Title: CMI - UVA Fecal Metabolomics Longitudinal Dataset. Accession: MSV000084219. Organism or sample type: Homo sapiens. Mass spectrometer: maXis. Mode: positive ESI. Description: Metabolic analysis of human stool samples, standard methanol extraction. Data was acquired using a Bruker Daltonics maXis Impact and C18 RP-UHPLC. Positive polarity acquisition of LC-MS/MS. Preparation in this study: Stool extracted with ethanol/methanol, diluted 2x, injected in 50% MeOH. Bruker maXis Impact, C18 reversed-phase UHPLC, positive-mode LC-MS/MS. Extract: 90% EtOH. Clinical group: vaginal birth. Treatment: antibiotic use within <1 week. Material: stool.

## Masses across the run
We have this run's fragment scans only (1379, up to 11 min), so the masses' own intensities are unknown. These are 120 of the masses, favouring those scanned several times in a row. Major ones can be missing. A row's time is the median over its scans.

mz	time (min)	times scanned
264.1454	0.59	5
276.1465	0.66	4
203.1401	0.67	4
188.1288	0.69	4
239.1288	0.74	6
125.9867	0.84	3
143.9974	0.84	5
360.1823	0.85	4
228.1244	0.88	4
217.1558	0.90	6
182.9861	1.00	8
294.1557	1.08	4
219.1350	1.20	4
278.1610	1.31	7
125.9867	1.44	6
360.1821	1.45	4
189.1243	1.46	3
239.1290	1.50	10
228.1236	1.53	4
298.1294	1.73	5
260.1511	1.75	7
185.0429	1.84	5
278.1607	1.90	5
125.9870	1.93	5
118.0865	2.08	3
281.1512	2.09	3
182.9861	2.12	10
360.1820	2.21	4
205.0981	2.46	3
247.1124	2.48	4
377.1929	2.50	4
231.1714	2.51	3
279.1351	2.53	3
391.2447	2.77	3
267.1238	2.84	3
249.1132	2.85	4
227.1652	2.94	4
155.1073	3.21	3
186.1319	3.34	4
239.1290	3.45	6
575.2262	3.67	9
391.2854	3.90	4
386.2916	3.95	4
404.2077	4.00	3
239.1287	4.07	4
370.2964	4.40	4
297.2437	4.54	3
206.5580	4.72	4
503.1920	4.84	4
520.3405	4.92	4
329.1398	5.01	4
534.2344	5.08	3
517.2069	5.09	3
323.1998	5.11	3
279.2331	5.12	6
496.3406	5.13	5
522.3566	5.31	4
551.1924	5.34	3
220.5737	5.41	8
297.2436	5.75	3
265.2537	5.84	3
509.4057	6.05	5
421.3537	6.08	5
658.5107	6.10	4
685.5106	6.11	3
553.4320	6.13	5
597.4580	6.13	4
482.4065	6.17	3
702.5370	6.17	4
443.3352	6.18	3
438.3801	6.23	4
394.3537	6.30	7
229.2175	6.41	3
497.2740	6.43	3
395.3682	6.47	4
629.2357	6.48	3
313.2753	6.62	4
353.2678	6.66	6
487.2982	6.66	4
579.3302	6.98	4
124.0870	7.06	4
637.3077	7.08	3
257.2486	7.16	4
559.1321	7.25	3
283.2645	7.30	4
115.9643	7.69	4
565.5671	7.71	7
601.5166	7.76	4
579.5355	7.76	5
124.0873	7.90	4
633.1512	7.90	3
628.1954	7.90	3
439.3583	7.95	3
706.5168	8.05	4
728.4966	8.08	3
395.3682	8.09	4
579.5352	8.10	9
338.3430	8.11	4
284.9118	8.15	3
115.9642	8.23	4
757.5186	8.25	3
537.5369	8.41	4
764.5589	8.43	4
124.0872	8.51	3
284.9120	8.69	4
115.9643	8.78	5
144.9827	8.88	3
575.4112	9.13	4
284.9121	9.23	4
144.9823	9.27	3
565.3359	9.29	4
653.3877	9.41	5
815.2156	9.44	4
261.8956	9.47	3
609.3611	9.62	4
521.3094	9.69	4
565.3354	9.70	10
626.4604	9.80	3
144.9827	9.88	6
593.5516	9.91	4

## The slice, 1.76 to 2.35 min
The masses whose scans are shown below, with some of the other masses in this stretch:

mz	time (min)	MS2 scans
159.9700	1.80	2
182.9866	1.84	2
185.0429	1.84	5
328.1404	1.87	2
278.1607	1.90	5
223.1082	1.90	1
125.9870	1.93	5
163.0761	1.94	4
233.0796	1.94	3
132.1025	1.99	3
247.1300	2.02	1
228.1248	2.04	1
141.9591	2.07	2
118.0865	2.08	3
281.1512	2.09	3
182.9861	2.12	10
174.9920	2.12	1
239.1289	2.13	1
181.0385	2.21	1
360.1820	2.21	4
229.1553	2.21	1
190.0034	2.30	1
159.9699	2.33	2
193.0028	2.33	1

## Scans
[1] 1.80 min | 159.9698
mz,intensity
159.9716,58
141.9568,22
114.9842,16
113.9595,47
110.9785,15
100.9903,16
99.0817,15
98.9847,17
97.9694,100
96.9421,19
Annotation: Ion formula probably C4H2NO4S+. This scan alone may not settle the call.

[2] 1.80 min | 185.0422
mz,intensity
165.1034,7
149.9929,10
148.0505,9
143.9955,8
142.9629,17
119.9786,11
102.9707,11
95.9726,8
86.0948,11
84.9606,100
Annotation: No confident match or formula.

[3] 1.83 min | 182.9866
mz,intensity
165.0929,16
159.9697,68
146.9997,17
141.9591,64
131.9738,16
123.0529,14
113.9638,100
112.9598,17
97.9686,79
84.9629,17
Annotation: Reads as inorganic or metal-containing ion. This scan alone may not settle the call.

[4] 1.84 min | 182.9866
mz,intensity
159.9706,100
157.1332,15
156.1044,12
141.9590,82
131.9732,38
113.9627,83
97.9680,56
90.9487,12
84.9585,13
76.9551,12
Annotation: Reads as inorganic or metal-containing ion.

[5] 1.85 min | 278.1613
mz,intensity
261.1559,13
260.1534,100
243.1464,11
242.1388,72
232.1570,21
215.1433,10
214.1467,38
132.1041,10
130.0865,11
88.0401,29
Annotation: Ion formula C12H24NO6+; adduct and structure open. This scan alone may not settle the call.

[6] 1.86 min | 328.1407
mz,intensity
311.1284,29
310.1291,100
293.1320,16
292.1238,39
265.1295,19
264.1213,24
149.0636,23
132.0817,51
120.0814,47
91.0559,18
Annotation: Ion C15H22NO7+, likely [M+H]+ of C15H21NO7; structure open.
Peaks: m/z 310.1291 C15H20NO6+ loss of H2O; m/z 132.0817 C9H10N+; m/z 120.0814 C8H10N+
Possible structures for C15H21NO7 [M+H]+ (probability): 22% O=CC(NC(Cc1ccccc1)C(=O)O)C(O)C(O)C(O)CO; 78% none of these

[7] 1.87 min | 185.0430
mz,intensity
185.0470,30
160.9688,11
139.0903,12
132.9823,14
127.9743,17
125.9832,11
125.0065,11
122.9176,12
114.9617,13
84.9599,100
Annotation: Unknown.

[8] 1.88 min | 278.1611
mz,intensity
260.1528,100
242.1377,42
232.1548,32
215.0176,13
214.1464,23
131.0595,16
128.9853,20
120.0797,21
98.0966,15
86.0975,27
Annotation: Ion formula C12H24NO6+; adduct and structure open. This scan alone may not settle the call.

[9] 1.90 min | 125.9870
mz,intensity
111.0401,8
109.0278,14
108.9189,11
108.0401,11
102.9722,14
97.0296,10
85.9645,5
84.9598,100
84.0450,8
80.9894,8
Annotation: Reads as calcium adduct ion (CaC3H4NO2+).

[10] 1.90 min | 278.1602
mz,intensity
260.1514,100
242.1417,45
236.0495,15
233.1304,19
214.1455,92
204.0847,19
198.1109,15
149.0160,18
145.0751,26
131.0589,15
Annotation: Ion formula C12H24NO6+; adduct and structure open. This scan alone may not settle the call.

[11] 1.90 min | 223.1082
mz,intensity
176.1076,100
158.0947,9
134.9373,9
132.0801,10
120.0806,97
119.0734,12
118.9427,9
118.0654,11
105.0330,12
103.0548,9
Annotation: Ion C11H15N2O3+, likely [M+H]+ of C11H14N2O3; structure open.
Peaks: m/z 132.0801 C9H10N+ loss of C2H5NO3; m/z 120.0806 C8H10N+; m/z 119.0734 C8H9N+•; m/z 118.0654 C8H8N+; m/z 105.0330 C7H5O+; m/z 103.0548 C8H7+

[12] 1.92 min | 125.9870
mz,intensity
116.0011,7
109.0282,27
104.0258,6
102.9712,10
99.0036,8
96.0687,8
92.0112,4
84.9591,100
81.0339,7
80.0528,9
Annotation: Reads as inorganic or metal-containing ion. This scan alone may not settle the call.

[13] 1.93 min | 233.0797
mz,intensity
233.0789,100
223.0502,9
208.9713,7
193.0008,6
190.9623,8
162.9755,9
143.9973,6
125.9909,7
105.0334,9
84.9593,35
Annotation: Ion formula C11H14NaO4+; adduct and structure open. This ion alone may not settle the call.

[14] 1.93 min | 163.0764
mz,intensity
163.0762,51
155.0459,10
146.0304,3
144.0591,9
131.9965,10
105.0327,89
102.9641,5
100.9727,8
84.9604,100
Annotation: Ion formula C10H11O2+; adduct and structure open. This scan alone may not settle the call.

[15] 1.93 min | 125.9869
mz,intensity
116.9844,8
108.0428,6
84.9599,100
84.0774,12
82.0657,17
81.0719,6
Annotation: Reads as inorganic or metal-containing ion. This scan alone may not settle the call.

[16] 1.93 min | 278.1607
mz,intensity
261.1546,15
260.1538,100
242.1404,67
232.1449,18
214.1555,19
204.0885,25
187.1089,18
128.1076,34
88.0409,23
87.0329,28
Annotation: Ion formula C12H24NO6+; adduct and structure open. This scan alone may not settle the call.

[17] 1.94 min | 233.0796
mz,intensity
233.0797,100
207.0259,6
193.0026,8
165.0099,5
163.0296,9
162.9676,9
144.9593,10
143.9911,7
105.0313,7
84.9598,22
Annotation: Ion formula C11H14NaO4+; adduct and structure open. This ion alone may not settle the call.

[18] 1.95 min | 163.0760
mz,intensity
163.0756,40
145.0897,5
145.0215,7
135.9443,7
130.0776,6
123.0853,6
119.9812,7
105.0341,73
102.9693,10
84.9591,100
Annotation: Ion formula C10H11O2+; adduct and structure open.

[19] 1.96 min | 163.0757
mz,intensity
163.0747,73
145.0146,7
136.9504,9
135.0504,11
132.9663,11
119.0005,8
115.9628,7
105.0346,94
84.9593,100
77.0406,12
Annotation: Ion formula C10H11O2+; adduct and structure open.

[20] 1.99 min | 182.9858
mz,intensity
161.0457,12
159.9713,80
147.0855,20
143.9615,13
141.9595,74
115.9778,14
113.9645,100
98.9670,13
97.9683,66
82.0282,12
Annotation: Reads as inorganic or metal-containing ion. This scan alone may not settle the call.

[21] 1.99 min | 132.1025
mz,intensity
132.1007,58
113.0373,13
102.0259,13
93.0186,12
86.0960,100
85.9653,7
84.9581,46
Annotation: Mass differences fit CH2O2 to 86.0960. Small ions: 86.0960 C5H12N+. Possible markers: 86.0960 (leucine or isoleucine immonium).

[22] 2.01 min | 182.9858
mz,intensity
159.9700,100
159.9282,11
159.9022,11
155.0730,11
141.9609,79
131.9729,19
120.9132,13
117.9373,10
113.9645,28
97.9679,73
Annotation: Reads as inorganic or metal-containing ion.

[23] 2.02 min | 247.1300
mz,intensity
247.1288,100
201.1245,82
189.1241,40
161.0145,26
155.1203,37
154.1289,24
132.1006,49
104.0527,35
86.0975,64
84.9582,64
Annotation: Ion formula probably C10H19N2O5+. Some main peaks are unassigned, so the spectrum may be mixed.

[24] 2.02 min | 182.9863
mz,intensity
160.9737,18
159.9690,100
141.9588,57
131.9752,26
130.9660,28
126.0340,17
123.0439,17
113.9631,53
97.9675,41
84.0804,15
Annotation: Reads as inorganic or metal-containing ion. This scan alone may not settle the call.

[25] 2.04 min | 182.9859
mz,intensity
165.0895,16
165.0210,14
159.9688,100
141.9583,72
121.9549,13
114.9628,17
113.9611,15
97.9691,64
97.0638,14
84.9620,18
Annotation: Reads as inorganic or metal-containing ion. This scan alone may not settle the call.

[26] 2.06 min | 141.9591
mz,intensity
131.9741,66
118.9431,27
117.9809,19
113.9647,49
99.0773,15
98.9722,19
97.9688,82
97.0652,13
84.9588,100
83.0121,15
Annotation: Reads as inorganic or metal-containing ion.

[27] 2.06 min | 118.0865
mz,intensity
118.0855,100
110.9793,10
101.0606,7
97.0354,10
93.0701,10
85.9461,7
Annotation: Ion formula probably C5H12NO2+.

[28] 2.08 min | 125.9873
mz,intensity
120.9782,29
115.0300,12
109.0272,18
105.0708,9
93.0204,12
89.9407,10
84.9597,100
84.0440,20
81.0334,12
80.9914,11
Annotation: Reads as calcium adduct ion (CaC3H4NO2+). This scan alone may not settle the call.

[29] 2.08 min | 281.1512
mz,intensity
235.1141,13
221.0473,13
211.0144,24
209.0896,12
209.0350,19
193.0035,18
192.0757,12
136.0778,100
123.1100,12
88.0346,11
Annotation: Ion formula probably C14H21N2O4+. This scan alone may not settle the call. Some main peaks are unassigned, so the spectrum may be mixed.

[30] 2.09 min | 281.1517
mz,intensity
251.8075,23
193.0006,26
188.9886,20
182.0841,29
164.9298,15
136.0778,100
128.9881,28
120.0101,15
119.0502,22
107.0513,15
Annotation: Ion formula probably C14H21N2O4+. This scan alone may not settle the call. Some main peaks are unassigned, so the spectrum may be mixed.

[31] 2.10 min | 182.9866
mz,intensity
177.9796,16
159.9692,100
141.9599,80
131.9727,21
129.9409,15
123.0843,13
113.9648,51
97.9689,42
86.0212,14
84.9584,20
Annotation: Reads as inorganic or metal-containing ion. This scan alone may not settle the call.

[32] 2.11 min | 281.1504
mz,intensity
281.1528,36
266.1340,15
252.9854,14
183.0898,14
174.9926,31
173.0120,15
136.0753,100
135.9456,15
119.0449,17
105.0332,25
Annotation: Ion C14H21N2O4+, likely [M+H]+ of C14H20N2O4; structure open. Some main peaks are unassigned, so the spectrum may be mixed.

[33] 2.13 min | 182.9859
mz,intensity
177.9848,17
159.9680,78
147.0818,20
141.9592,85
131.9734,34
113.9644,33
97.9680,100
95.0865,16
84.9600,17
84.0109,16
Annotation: Reads as inorganic or metal-containing ion. This scan alone may not settle the call.

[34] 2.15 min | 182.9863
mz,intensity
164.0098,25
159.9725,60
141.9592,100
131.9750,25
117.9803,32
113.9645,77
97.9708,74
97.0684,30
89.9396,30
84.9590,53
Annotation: Reads as inorganic or metal-containing ion. This scan alone may not settle the call.

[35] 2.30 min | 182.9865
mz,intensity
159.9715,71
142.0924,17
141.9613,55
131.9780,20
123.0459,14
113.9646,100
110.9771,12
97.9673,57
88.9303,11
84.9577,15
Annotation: Reads as inorganic or metal-containing ion. This scan alone may not settle the call.

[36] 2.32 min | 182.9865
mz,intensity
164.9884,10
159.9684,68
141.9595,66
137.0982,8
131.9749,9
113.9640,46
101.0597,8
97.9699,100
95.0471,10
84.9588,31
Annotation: Reads as inorganic or metal-containing ion.

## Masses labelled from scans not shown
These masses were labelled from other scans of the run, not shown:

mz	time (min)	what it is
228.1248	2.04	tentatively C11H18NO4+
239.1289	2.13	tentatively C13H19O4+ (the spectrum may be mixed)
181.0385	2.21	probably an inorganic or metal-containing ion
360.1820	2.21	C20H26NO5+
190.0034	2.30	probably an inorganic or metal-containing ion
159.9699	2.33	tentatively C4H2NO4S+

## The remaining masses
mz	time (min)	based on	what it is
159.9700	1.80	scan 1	tentatively C4H2NO4S+
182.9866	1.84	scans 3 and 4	probably an inorganic or metal-containing ion
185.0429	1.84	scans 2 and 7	unlabelled
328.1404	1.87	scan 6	probably C15H21NO7 [M+H]+
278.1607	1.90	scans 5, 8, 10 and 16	probably C12H24NO6+
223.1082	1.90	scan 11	probably C11H14N2O3 [M+H]+
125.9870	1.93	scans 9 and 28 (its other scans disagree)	probably a calcium adduct ion
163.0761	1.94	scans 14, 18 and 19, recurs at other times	probably C10H11O2+ (perhaps background, or a peak's tail)
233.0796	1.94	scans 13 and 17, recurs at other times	probably C11H14NaO4+ (perhaps background, or a peak's tail)
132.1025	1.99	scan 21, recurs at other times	unlabelled (perhaps background, or a peak's tail)
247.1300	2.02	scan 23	tentatively C10H19N2O5+ (the spectrum may be mixed)
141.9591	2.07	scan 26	probably an inorganic or metal-containing ion
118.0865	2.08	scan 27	tentatively C5H12NO2+
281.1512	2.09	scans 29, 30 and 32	probably C14H20N2O4 [M+H]+ (the spectrum may be mixed)
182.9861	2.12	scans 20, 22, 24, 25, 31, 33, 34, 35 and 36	probably an inorganic or metal-containing ion
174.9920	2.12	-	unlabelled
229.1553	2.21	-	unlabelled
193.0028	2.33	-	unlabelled